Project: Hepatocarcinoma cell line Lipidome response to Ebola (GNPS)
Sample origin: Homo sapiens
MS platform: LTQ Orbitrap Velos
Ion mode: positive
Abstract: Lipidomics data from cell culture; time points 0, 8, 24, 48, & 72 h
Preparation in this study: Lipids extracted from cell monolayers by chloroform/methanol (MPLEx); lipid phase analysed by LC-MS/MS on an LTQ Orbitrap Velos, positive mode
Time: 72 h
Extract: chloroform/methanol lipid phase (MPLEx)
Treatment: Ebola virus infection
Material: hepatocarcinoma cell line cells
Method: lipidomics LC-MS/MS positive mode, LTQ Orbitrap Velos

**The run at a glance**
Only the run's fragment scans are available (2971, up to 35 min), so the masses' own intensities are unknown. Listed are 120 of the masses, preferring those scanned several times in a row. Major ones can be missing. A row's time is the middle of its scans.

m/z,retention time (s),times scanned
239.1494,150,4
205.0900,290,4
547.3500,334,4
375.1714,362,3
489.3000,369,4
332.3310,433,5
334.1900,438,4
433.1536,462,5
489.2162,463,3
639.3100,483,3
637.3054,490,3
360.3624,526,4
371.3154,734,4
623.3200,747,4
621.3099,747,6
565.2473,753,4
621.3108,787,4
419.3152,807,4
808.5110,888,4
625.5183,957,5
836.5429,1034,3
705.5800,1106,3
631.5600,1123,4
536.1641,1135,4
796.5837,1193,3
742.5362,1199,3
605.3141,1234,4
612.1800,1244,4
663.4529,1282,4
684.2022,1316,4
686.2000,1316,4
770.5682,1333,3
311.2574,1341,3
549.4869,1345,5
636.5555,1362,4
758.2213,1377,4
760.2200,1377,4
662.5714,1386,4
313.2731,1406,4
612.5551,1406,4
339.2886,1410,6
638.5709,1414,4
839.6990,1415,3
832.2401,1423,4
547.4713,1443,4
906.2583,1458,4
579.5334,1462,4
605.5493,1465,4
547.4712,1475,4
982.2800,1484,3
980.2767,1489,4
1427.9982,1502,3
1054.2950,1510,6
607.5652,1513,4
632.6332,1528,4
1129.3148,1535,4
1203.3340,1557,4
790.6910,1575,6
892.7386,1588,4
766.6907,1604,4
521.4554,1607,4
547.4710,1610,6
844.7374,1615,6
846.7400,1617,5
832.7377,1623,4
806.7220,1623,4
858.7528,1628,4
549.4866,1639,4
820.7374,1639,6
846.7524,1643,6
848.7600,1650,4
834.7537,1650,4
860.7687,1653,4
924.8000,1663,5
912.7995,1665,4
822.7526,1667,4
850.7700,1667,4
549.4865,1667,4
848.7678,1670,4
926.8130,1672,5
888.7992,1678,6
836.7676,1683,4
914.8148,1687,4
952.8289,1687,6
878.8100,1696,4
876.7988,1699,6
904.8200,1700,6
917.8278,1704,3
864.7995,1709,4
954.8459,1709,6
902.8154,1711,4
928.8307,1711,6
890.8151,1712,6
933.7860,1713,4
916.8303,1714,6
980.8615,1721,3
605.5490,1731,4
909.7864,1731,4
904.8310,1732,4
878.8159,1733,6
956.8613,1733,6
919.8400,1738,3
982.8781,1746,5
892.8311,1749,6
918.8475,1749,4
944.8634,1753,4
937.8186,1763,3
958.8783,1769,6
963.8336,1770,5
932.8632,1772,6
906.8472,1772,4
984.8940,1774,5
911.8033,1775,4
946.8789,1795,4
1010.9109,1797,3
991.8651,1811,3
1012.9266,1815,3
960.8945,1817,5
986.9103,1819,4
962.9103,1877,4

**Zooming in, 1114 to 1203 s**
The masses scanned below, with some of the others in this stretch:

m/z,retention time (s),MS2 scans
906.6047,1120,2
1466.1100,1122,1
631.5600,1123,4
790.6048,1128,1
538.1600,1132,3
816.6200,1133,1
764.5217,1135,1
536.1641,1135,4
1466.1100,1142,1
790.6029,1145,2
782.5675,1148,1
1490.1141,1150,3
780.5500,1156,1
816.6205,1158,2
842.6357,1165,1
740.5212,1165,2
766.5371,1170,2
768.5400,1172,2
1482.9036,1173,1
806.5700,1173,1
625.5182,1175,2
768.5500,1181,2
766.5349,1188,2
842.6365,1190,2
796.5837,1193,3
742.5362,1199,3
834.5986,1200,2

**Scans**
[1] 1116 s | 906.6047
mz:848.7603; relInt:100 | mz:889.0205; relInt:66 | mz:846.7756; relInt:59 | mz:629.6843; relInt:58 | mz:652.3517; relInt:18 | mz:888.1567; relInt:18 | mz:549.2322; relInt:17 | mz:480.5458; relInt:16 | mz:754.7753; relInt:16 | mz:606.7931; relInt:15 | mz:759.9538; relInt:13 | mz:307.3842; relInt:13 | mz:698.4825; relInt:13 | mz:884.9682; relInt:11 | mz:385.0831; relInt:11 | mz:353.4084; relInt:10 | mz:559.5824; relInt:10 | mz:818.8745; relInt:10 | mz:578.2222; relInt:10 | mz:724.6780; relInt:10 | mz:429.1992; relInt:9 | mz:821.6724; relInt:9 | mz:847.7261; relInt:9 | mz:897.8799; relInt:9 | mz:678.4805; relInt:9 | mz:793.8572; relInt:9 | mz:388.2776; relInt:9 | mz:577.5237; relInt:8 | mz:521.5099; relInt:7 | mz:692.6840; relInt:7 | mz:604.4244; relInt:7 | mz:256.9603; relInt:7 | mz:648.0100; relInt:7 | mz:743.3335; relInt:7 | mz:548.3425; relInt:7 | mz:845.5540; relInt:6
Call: Ion formula probably C47H89NO13P+. Some main peaks are unassigned, so the spectrum may be mixed.

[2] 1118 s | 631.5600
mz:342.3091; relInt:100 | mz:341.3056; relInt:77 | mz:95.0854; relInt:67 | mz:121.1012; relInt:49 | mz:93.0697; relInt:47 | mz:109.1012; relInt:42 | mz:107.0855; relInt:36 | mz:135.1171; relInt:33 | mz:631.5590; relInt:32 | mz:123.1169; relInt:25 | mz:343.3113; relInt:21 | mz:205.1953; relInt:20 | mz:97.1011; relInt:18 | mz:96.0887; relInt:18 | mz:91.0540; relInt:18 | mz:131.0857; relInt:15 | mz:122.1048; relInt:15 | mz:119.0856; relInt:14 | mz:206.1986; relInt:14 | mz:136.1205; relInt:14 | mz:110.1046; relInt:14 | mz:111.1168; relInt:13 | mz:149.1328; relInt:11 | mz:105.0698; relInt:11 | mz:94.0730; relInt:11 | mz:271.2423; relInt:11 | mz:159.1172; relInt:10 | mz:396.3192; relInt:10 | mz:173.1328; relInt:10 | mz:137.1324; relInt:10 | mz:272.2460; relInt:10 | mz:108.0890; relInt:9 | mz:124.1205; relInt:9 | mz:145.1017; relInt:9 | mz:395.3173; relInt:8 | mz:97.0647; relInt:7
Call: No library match. Formula: undetermined. Small ions: 173.1328 C13H17+, 159.1172 C12H15+, 149.1328 C11H17+, 145.1017 C11H13+, 137.1324 C10H17+, 135.1171 C10H15+, 131.0857 C10H11+, 123.1169 C9H15+, 121.1012 C9H13+, 119.0856 C9H11+, 111.1168 C8H15+, 109.1012 C8H13+, 107.0855 C8H11+, 105.0698 C8H9+, 97.1011 C7H13+, 97.0647 C6H9O+, 95.0854 C7H11+, 93.0697 C7H9+, 91.0540 C7H7+. Possible markers: 91.0540 (benzyl or tropylium).

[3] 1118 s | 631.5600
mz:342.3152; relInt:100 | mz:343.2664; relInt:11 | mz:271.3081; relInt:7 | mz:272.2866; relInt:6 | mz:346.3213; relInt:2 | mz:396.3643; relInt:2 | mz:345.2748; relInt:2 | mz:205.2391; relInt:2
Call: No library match. Candidate ion formulas, none certain: C36H75N2O6+ 0.16.

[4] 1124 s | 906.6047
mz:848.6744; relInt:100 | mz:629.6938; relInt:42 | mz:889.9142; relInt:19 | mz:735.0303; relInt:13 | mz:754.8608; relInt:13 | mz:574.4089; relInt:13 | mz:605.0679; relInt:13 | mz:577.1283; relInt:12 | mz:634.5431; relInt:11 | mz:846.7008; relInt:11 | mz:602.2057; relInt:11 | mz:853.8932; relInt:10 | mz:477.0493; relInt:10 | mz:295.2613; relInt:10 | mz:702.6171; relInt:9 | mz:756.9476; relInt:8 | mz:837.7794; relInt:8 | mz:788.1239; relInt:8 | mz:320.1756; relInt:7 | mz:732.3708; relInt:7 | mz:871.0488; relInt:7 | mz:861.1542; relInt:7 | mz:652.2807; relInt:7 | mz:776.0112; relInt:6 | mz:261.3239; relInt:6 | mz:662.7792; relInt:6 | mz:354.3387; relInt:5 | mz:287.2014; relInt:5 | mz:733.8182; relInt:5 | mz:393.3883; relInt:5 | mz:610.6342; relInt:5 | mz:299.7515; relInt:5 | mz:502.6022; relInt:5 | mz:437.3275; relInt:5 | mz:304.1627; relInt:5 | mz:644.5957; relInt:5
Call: Ion formula probably C47H89NO13P+. A better scan would help confirm this. Some main peaks are unassigned, so the spectrum may be mixed.

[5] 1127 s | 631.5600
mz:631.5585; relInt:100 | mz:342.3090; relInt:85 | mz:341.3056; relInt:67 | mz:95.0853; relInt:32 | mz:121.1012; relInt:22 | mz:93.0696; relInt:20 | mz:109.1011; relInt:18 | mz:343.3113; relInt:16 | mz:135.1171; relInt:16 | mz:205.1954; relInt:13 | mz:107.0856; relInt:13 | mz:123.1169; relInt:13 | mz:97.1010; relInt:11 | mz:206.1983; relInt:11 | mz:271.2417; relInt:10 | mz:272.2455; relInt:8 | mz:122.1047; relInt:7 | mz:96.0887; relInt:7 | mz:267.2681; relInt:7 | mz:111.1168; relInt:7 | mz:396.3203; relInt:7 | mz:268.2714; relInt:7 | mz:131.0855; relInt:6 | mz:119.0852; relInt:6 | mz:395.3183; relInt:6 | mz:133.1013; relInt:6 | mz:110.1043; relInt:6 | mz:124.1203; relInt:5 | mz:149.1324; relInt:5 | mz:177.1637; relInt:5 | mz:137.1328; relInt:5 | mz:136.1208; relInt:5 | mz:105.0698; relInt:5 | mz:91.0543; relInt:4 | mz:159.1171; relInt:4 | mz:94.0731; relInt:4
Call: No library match. Formula: undetermined. Small ions: 149.1324 C11H17+, 137.1328 C10H17+, 135.1171 C10H15+, 133.1013 C10H13+, 131.0855 C10H11+, 123.1169 C9H15+, 121.1012 C9H13+, 119.0852 C9H11+, 111.1168 C8H15+, 109.1011 C8H13+, 107.0856 C8H11+, 105.0698 C8H9+, 97.1010 C7H13+, 95.0853 C7H11+, 93.0696 C7H9+, 91.0543 C7H7+.

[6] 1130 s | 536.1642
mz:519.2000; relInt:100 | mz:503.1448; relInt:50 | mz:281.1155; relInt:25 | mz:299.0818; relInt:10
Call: Reads as siloxane background ion. A better scan would help confirm this. (p = 0.93)

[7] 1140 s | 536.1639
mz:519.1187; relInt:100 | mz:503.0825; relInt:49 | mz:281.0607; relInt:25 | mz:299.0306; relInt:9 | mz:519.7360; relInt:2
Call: Reads as siloxane background ion. A better scan would help confirm this. (p = 0.93)

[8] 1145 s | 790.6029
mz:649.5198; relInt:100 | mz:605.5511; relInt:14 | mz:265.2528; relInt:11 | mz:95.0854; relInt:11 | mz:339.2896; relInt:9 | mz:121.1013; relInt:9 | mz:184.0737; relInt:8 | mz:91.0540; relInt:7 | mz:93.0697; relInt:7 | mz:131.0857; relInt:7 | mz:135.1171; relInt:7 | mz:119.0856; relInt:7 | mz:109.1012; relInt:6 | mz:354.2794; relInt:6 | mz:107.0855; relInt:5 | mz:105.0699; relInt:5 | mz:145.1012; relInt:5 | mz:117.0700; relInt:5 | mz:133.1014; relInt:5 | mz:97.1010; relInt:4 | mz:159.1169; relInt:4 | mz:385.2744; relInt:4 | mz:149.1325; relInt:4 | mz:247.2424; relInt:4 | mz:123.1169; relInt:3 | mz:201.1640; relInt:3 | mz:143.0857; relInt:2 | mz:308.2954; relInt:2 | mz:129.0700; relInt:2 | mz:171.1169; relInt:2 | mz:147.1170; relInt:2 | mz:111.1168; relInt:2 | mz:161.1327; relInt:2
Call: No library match. Formula: undetermined. Small ions: 145.1012 C11H13+, 135.1171 C10H15+, 131.0857 C10H11+, 121.1013 C9H13+, 119.0856 C9H11+, 109.1012 C8H13+, 107.0855 C8H11+, 105.0699 C8H9+, 95.0854 C7H11+, 93.0697 C7H9+, 91.0540 C7H7+.

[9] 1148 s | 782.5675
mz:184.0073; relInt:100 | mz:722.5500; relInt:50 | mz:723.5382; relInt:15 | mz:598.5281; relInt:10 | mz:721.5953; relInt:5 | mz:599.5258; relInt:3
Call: Probably PC 36:4, C44H80NO8P, as [M+H]+. (p = 0.75).
Annotated peaks:
722.5500: C42H77NO6P+ loss of C2H4O2

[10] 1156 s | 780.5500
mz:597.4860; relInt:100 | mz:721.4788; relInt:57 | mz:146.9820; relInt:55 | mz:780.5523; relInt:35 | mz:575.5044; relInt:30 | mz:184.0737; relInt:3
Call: C42H80NNaO8P+; most likely C42H80NO8P as [M+Na]+. No structure assigned. (p = 0.83). Class: Glycerophospholipids.
Annotated peaks:
146.9820: C2H5NaO4P+
575.5044: C37H67O4+
721.4788: C39H71NaO8P+ loss of C3H9N
780.5523: precursor

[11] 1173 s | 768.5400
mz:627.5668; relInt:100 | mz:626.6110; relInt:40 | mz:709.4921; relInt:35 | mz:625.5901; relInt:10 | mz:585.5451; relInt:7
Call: Ion formula probably C43H77NO8P+. The selected precursor is its M+2 isotope peak.

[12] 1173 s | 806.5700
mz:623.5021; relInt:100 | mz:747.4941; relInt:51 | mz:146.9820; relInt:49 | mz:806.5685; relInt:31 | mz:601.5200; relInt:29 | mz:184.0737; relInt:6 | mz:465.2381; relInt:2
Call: Probably PC 36:3, C44H82NO8P, as [M+Na]+. (p = 0.84).
Annotated peaks:
146.9820: C2H5NaO4P+
601.5200: C39H69O4+
747.4941: C41H73NaO8P+ loss of C3H9N
806.5685: precursor

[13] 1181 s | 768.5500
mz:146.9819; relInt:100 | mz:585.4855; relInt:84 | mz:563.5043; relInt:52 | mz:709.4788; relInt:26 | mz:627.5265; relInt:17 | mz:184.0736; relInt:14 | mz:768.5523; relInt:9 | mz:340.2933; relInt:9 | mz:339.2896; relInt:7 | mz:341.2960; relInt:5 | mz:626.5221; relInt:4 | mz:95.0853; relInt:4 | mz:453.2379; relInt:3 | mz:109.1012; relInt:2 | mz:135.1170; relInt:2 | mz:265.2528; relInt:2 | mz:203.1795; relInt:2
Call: Ion formula probably C41H80NNaO8P+. (p = 0.74). Class: Glycerophospholipids.
Annotated peaks:
95.0853: C7H11+
146.9819: C2H5NaO4P+
339.2896: C21H39O3+
563.5043: C36H67O4+
585.4855: C36H66NaO4+
709.4788: C38H71NaO8P+ loss of C3H9N
768.5523: precursor

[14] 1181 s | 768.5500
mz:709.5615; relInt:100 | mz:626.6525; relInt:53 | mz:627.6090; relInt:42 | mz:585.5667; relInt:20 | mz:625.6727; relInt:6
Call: Ion formula probably C41H80NNaO8P+. A better scan would help confirm this.

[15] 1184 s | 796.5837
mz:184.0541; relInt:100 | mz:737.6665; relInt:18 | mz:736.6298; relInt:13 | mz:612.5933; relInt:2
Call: Ion formula probably C45H83NO8P+. A better scan would help confirm this. Some main peaks are unassigned, so the spectrum may be mixed.

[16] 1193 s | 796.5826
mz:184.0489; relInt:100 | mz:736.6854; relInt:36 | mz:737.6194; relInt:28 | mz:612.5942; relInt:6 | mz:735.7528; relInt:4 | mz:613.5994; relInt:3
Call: Ion formula probably C45H83NO8P+. A better scan would help confirm this. (p = 0.76).
Annotated peaks:
612.5942: C38H78NO4+

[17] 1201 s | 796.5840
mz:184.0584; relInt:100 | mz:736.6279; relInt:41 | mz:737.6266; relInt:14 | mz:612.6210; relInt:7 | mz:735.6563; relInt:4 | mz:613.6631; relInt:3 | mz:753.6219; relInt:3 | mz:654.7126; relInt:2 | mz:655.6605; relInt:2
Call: Ion formula probably C45H83NO8P+. A better scan would help confirm this.

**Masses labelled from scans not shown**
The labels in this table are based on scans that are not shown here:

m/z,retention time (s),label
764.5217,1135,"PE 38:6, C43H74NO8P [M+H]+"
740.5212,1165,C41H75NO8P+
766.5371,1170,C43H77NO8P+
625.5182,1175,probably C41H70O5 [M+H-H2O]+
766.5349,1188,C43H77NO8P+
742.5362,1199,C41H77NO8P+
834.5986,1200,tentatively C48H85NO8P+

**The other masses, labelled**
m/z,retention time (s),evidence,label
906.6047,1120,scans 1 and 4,tentatively C47H89NO13P+ (the spectrum may be mixed)
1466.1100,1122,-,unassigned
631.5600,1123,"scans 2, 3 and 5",unassigned
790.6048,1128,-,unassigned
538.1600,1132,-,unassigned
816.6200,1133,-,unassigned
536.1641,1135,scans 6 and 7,probably a siloxane background ion
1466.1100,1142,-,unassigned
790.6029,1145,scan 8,unassigned
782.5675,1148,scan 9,"likely PC 36:4, C44H80NO8P [M+H]+"
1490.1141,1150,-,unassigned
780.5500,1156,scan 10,probably C42H80NO8P [M+Na]+
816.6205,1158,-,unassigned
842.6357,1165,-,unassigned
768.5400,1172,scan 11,perhaps an isotope peak of C43H77NO8P+
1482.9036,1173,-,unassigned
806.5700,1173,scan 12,"likely PC 36:3, C44H82NO8P [M+Na]+"
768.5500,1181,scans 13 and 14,tentatively C41H80NNaO8P+
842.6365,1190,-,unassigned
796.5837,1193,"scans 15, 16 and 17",tentatively C45H83NO8P+ (the spectrum may be mixed)